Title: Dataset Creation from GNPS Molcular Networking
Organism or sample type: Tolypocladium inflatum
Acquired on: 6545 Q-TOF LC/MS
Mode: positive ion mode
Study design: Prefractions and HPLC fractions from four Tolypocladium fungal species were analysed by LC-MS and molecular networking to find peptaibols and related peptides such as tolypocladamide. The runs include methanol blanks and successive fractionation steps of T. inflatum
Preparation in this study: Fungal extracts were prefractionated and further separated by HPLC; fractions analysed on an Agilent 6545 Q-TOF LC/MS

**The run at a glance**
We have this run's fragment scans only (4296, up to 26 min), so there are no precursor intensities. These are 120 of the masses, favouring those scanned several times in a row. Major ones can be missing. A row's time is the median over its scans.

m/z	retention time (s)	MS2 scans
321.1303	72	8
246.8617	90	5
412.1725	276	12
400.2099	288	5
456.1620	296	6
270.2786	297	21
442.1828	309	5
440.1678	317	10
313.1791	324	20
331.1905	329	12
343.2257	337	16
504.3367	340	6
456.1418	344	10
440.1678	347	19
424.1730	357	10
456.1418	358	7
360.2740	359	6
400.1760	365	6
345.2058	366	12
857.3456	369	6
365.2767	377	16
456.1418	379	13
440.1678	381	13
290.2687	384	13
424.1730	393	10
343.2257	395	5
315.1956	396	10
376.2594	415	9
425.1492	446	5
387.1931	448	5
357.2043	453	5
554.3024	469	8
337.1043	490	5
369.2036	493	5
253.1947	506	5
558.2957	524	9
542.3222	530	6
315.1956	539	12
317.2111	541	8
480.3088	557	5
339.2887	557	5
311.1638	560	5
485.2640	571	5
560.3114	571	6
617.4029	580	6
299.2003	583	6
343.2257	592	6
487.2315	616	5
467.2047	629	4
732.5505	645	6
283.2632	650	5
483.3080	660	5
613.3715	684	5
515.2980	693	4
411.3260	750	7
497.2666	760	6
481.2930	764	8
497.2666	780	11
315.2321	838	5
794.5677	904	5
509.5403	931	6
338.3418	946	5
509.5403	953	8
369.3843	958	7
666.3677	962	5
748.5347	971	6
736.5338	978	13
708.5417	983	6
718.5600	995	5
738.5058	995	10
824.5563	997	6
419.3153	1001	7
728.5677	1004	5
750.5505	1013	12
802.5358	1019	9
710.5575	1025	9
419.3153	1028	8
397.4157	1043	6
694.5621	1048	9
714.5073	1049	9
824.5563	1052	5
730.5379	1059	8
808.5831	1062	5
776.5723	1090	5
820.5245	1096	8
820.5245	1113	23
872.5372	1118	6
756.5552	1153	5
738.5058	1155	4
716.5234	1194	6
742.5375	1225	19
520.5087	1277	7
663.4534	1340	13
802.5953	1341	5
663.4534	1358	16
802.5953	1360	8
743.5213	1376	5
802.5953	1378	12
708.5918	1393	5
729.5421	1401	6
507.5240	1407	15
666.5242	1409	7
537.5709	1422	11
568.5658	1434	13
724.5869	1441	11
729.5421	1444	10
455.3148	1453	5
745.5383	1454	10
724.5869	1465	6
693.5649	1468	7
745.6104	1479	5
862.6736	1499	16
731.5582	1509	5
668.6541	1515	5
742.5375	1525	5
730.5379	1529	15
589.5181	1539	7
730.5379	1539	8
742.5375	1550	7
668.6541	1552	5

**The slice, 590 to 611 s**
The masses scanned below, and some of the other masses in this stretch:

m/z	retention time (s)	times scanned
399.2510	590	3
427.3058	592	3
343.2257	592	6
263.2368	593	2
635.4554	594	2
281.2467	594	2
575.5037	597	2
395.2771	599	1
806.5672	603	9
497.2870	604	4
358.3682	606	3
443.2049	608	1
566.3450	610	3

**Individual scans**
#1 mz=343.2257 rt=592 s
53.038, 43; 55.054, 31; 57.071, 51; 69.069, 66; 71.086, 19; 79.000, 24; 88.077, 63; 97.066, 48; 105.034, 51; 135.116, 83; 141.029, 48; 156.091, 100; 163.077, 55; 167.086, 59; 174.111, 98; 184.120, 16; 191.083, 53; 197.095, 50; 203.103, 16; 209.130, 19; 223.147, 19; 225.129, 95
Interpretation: By mass alone: 141.029 C5H5N2O3+, 135.116 C10H15+, 71.086 C5H11+, 55.054 C4H7+, 53.038 C4H5+. No confident formula. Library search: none.

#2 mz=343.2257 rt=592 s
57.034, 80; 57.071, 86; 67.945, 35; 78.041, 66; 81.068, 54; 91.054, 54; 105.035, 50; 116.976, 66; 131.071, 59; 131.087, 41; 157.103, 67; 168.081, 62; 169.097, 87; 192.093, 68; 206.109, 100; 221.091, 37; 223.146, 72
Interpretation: By mass alone: 91.054 C7H7+, 57.034 C3H5O+. Possible markers: 91.054 (benzyl or tropylium). No confident formula. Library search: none.

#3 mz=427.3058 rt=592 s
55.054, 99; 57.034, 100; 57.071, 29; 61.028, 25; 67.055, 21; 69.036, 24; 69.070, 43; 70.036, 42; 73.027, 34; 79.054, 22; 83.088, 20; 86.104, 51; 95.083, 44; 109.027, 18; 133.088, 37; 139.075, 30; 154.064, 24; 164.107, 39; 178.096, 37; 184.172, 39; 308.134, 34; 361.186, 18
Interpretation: Best ion formula, uncertain: C24H43O6+. Much of the strong signal is not assigned to this ion.

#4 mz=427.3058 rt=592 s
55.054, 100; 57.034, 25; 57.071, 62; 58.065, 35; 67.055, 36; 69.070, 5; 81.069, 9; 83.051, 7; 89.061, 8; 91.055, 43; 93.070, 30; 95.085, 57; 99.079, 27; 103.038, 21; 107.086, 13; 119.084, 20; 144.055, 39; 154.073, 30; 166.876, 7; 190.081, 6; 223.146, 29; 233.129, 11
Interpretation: Best ion formula, uncertain: C24H43O6+.
Fragment ions: 55.054 C4H7+; 57.034 C3H5O+; 57.071 C4H9+; 67.055 C5H7+; 69.070 C5H9+; 81.069 C6H9+; 91.055 C7H7+; 93.070 C7H9+; 95.085 C7H11+; 107.086 C8H11+

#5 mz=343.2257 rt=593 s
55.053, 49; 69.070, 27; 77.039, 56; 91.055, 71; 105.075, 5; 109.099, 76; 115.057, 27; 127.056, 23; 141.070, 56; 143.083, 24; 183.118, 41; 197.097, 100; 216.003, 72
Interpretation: By mass alone: 141.070 C11H9+, 77.039 C6H5+, 69.070 C5H9+. No confident formula. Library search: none.

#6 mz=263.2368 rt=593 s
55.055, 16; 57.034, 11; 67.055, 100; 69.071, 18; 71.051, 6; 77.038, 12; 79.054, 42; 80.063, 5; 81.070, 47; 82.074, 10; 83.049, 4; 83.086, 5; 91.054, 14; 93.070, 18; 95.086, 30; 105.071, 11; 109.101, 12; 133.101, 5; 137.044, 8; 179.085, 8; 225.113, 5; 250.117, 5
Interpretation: Ion formula C18H31O+; adduct and structure open. Likely class: Fatty Acyls. Possibly formed in the source.
Fragment ions: 55.055 C4H7+; 57.034 C3H5O+; 67.055 C5H7+; 69.071 C5H9+; 77.038 C6H5+; 79.054 C6H7+; 81.070 C6H9+; 83.049 C5H7O+; 83.086 C6H11+; 91.054 C7H7+; 93.070 C7H9+; 95.086 C7H11+; 105.071 C8H9+; 109.101 C8H13+; 133.101 C10H13+

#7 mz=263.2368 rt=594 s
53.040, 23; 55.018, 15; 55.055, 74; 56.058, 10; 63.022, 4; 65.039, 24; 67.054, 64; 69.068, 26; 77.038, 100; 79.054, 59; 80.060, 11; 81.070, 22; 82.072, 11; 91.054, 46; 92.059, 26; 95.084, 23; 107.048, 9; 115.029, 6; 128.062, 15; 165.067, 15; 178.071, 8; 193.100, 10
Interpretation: Ion formula C18H31O+; adduct and structure open. Possibly formed in the source.
Fragment ions: 55.018 C3H3O+; 55.055 C4H7+; 63.022 C5H3+; 65.039 C5H5+; 67.054 C5H7+; 77.038 C6H5+; 79.054 C6H7+; 81.070 C6H9+; 91.054 C7H7+

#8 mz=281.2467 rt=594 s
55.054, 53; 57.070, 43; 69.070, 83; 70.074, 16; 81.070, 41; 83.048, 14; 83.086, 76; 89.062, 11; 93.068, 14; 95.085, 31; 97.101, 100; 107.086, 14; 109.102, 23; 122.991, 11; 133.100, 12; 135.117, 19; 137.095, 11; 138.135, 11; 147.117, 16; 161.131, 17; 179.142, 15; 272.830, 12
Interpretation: Ion formula C18H33O2+; adduct and structure open. Likely class: Fatty Acyls.
Fragment ions: 55.054 C4H7+; 57.070 C4H9+; 69.070 C5H9+; 81.070 C6H9+; 83.086 C6H11+; 95.085 C7H11+; 97.101 C7H13+; 107.086 C8H11+; 109.102 C8H13+; 135.117 C10H15+; 137.095 C9H13O+; 147.117 C11H15+; 179.142 C12H19O+

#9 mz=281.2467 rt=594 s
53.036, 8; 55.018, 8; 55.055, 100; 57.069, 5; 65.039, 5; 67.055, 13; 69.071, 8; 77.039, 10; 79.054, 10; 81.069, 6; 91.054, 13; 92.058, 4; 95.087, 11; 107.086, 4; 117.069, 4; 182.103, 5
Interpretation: Tentatively the lipid FA 18:2 (C18H32O2, [M+H]+).
Fragment ions: 55.018 C3H3O+; 55.055 C4H7+; 65.039 C5H5+; 67.055 C5H7+; 69.071 C5H9+; 77.039 C6H5+; 79.054 C6H7+; 91.054 C7H7+; 117.069 C9H9+

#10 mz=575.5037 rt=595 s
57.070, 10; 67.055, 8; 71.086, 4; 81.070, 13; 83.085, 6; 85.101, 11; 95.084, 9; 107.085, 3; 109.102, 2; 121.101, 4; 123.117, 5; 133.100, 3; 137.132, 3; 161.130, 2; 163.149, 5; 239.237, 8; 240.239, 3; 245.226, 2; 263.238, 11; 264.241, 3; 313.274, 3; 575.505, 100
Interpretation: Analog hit: DG 34:1 | [M+H-H2O]+ | delta -2.0157 | -H2. 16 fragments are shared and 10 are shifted. That gives C37H67O4+. The scaffold is a hypothesis.
Fragment ions: 57.070 C4H9+; 67.055 C5H7+; 71.086 C5H11+; 81.070 C6H9+; 83.085 C6H11+; 85.101 C6H13+; 107.085 C8H11+; 109.102 C8H13+; 121.101 C9H13+; 123.117 C9H15+; 137.132 C10H17+; 239.237 C16H31O+; 245.226 C18H29+; 263.238 C18H31O+; 575.505 C37H67O4+ precursor

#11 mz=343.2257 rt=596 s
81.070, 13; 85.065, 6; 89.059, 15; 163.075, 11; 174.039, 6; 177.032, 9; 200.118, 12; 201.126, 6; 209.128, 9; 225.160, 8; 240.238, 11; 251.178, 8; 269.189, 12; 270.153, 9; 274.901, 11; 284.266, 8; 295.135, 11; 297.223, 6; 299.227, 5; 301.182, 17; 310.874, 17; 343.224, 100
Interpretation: By mass alone: 85.065 C5H9O+, 81.070 C6H9+. No confident formula. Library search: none.

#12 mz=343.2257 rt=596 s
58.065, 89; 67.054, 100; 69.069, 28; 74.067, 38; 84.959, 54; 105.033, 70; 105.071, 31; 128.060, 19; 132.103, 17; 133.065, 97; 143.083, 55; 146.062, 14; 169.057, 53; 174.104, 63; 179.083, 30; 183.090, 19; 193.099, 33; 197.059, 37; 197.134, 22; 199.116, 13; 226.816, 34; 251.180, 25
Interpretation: By mass alone: 67.054 C5H7+, 58.065 C3H8N+. No confident formula. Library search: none.

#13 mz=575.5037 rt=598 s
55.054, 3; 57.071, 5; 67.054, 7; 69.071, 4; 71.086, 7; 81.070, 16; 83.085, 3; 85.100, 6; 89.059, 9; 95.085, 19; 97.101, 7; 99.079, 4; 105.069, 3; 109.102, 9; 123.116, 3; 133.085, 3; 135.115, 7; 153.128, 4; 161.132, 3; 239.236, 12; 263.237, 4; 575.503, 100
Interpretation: Ion formula C37H67O4+; adduct and structure open. Likely class: Glycerolipids.
Fragment ions: 55.054 C4H7+; 57.071 C4H9+; 67.054 C5H7+; 69.071 C5H9+; 71.086 C5H11+; 81.070 C6H9+; 83.085 C6H11+; 85.100 C6H13+; 95.085 C7H11+; 97.101 C7H13+; 99.079 C6H11O+; 105.069 C8H9+; 109.102 C8H13+; 123.116 C9H15+; 153.128 C10H17O+; 161.132 C12H17+; 239.236 C16H31O+; 263.237 C18H31O+; 575.503 C37H67O4+ precursor

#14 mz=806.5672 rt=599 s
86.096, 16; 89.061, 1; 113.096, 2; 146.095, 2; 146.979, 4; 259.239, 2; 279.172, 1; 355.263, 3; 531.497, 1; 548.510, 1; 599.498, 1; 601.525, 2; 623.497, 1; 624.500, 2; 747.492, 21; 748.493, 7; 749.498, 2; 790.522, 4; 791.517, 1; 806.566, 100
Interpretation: Probably PC 36:3, C44H82NO8P, as [M+Na]+.
Fragment ions: 86.096 C5H12N+; 113.096 C7H13O+; 355.263 C24H35O2+; 531.497 C32H67O5+; 747.492 C41H73NaO8P+; 806.566 C44H82NNaO8P+ precursor

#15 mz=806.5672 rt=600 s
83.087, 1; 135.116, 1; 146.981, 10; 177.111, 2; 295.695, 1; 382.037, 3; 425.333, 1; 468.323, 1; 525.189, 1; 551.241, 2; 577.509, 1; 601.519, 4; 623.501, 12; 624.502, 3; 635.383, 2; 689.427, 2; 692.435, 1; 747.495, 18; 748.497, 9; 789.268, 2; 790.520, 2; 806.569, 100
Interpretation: Likely formula C44H82NO8P ([M+Na]+, ion C44H82NNaO8P+). This scan alone may not settle the call.
Fragment ions: 135.116 C10H15+; 747.495 C41H73NaO8P+; 806.569 C44H82NNaO8P+ precursor

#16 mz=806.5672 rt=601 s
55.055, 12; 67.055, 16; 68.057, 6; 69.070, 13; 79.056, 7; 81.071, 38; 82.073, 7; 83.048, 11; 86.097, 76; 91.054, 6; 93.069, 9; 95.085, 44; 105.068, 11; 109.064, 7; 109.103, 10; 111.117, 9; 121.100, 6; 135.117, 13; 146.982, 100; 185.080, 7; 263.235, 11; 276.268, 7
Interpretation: Likely formula C44H82NO8P ([M+Na]+, ion C44H82NNaO8P+). Likely class: Glycerophospholipids.
Fragment ions: 55.055 C4H7+; 67.055 C5H7+; 69.070 C5H9+; 81.071 C6H9+; 83.048 C5H7O+; 86.097 C5H12N+; 91.054 C7H7+; 95.085 C7H11+; 109.064 C7H9O+; 111.117 C8H15+; 121.100 C9H13+; 135.117 C10H15+; 146.982 C2H5NaO4P+; 263.235 C16H32NaO+; 276.268 C19H34N+

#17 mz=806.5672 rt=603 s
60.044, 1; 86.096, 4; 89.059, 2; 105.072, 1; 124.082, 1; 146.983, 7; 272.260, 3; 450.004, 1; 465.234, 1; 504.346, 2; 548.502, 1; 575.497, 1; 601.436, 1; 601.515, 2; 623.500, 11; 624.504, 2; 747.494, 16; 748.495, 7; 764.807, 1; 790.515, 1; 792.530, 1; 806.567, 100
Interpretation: Best ion formula, uncertain: C44H82NNaO8P+. Likely class: Glycerophospholipids.
Fragment ions: 60.044 C2H6NO+; 86.096 C5H12N+; 146.983 C2H5NaO4P+; 504.346 C26H51NO6P+; 601.436 C35H63NaO4P+; 601.515 C37H70NaO4+; 747.494 C41H73NaO8P+; 806.567 C44H82NNaO8P+ precursor

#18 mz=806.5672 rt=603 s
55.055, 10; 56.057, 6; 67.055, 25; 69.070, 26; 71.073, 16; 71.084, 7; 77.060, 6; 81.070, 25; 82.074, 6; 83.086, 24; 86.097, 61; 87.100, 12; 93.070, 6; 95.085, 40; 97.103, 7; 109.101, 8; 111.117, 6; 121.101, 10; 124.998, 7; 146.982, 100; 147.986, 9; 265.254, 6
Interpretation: Likely formula C44H82NO8P ([M+Na]+, ion C44H82NNaO8P+). Likely class: Glycerophospholipids.
Fragment ions: 55.055 C4H7+; 67.055 C5H7+; 69.070 C5H9+; 77.060 C3H9O2+; 81.070 C6H9+; 83.086 C6H11+; 86.097 C5H12N+; 93.070 C7H9+; 95.085 C7H11+; 109.101 C8H13+; 111.117 C8H15+; 121.101 C9H13+; 146.982 C2H5NaO4P+

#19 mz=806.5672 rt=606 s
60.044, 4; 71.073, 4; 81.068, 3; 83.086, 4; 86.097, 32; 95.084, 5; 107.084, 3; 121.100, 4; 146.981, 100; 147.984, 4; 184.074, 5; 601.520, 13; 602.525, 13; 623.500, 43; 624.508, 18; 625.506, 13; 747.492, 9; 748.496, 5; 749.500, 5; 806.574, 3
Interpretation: Likely formula C44H82NO8P ([M+Na]+, ion C44H82NNaO8P+). Likely class: Glycerophospholipids.
Fragment ions: 86.097 C5H12N+; 146.981 C2H5NaO4P+; 601.520 C39H69O4+; 624.508 C35H72NNaO4P+; 747.492 C41H73NaO8P+; 806.574 C44H82NNaO8P+ precursor

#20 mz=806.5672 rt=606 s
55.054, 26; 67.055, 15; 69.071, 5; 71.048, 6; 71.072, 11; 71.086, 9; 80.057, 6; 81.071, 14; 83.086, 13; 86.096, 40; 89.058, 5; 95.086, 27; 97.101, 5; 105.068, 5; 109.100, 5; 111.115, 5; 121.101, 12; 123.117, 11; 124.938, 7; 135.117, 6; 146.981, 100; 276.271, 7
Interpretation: Likely formula C44H82NO8P ([M+Na]+, ion C44H82NNaO8P+).
Fragment ions: 55.054 C4H7+; 67.055 C5H7+; 71.048 C4H7O+; 71.086 C5H11+; 81.071 C6H9+; 83.086 C6H11+; 86.096 C5H12N+; 95.086 C7H11+; 97.101 C7H13+; 121.101 C9H13+; 123.117 C9H15+; 135.117 C10H15+; 146.981 C2H5NaO4P+

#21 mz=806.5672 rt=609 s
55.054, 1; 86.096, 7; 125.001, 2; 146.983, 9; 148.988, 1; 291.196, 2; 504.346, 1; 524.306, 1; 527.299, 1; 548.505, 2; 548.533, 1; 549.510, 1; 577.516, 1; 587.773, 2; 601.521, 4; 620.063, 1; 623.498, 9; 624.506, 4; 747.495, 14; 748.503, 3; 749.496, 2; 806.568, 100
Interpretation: Best ion formula, uncertain: C44H82NNaO8P+.
Fragment ions: 55.054 C4H7+; 86.096 C5H12N+; 146.983 C2H5NaO4P+; 291.196 C18H27O3+; 504.346 C26H51NO6P+; 577.516 C35H70NaO4+; 601.521 C39H69O4+; 747.495 C41H73NaO8P+; 748.503 C41H74NaO8P+•; 749.496 C40H73NNaO8P+•; 806.568 C44H82NNaO8P+ precursor

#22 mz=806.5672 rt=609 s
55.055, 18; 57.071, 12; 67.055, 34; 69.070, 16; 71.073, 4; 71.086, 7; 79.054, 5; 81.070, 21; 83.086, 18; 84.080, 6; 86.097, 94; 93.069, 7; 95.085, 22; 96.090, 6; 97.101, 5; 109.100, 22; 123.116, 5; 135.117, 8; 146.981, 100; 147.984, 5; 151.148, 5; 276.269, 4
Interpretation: Likely formula C44H82NO8P ([M+Na]+, ion C44H82NNaO8P+). Likely class: Glycerophospholipids.
Fragment ions: 55.055 C4H7+; 57.071 C4H9+; 67.055 C5H7+; 69.070 C5H9+; 71.086 C5H11+; 79.054 C6H7+; 81.070 C6H9+; 83.086 C6H11+; 84.080 C5H10N+; 86.097 C5H12N+; 95.085 C7H11+; 97.101 C7H13+; 109.100 C8H13+; 123.116 C9H15+; 135.117 C10H15+; 146.981 C2H5NaO4P+; 151.148 C11H19+; 276.269 C19H34N+

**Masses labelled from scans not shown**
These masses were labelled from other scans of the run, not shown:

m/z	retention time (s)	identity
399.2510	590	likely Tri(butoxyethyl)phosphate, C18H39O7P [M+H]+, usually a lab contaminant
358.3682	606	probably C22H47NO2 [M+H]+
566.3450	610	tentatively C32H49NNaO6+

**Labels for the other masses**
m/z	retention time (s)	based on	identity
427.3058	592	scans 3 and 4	tentatively C24H43O6+ (the spectrum may be mixed)
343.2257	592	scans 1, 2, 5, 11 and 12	no label
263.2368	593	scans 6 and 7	C18H31O+
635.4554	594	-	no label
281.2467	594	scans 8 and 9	tentatively FA 18:2, C18H32O2 [M+H]+
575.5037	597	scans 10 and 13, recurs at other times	C37H67O4+ (perhaps background, or a peak's tail)
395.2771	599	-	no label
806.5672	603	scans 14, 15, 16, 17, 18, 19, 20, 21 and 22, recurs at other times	likely PC 36:3, C44H82NO8P [M+Na]+ (perhaps background, or a peak's tail)
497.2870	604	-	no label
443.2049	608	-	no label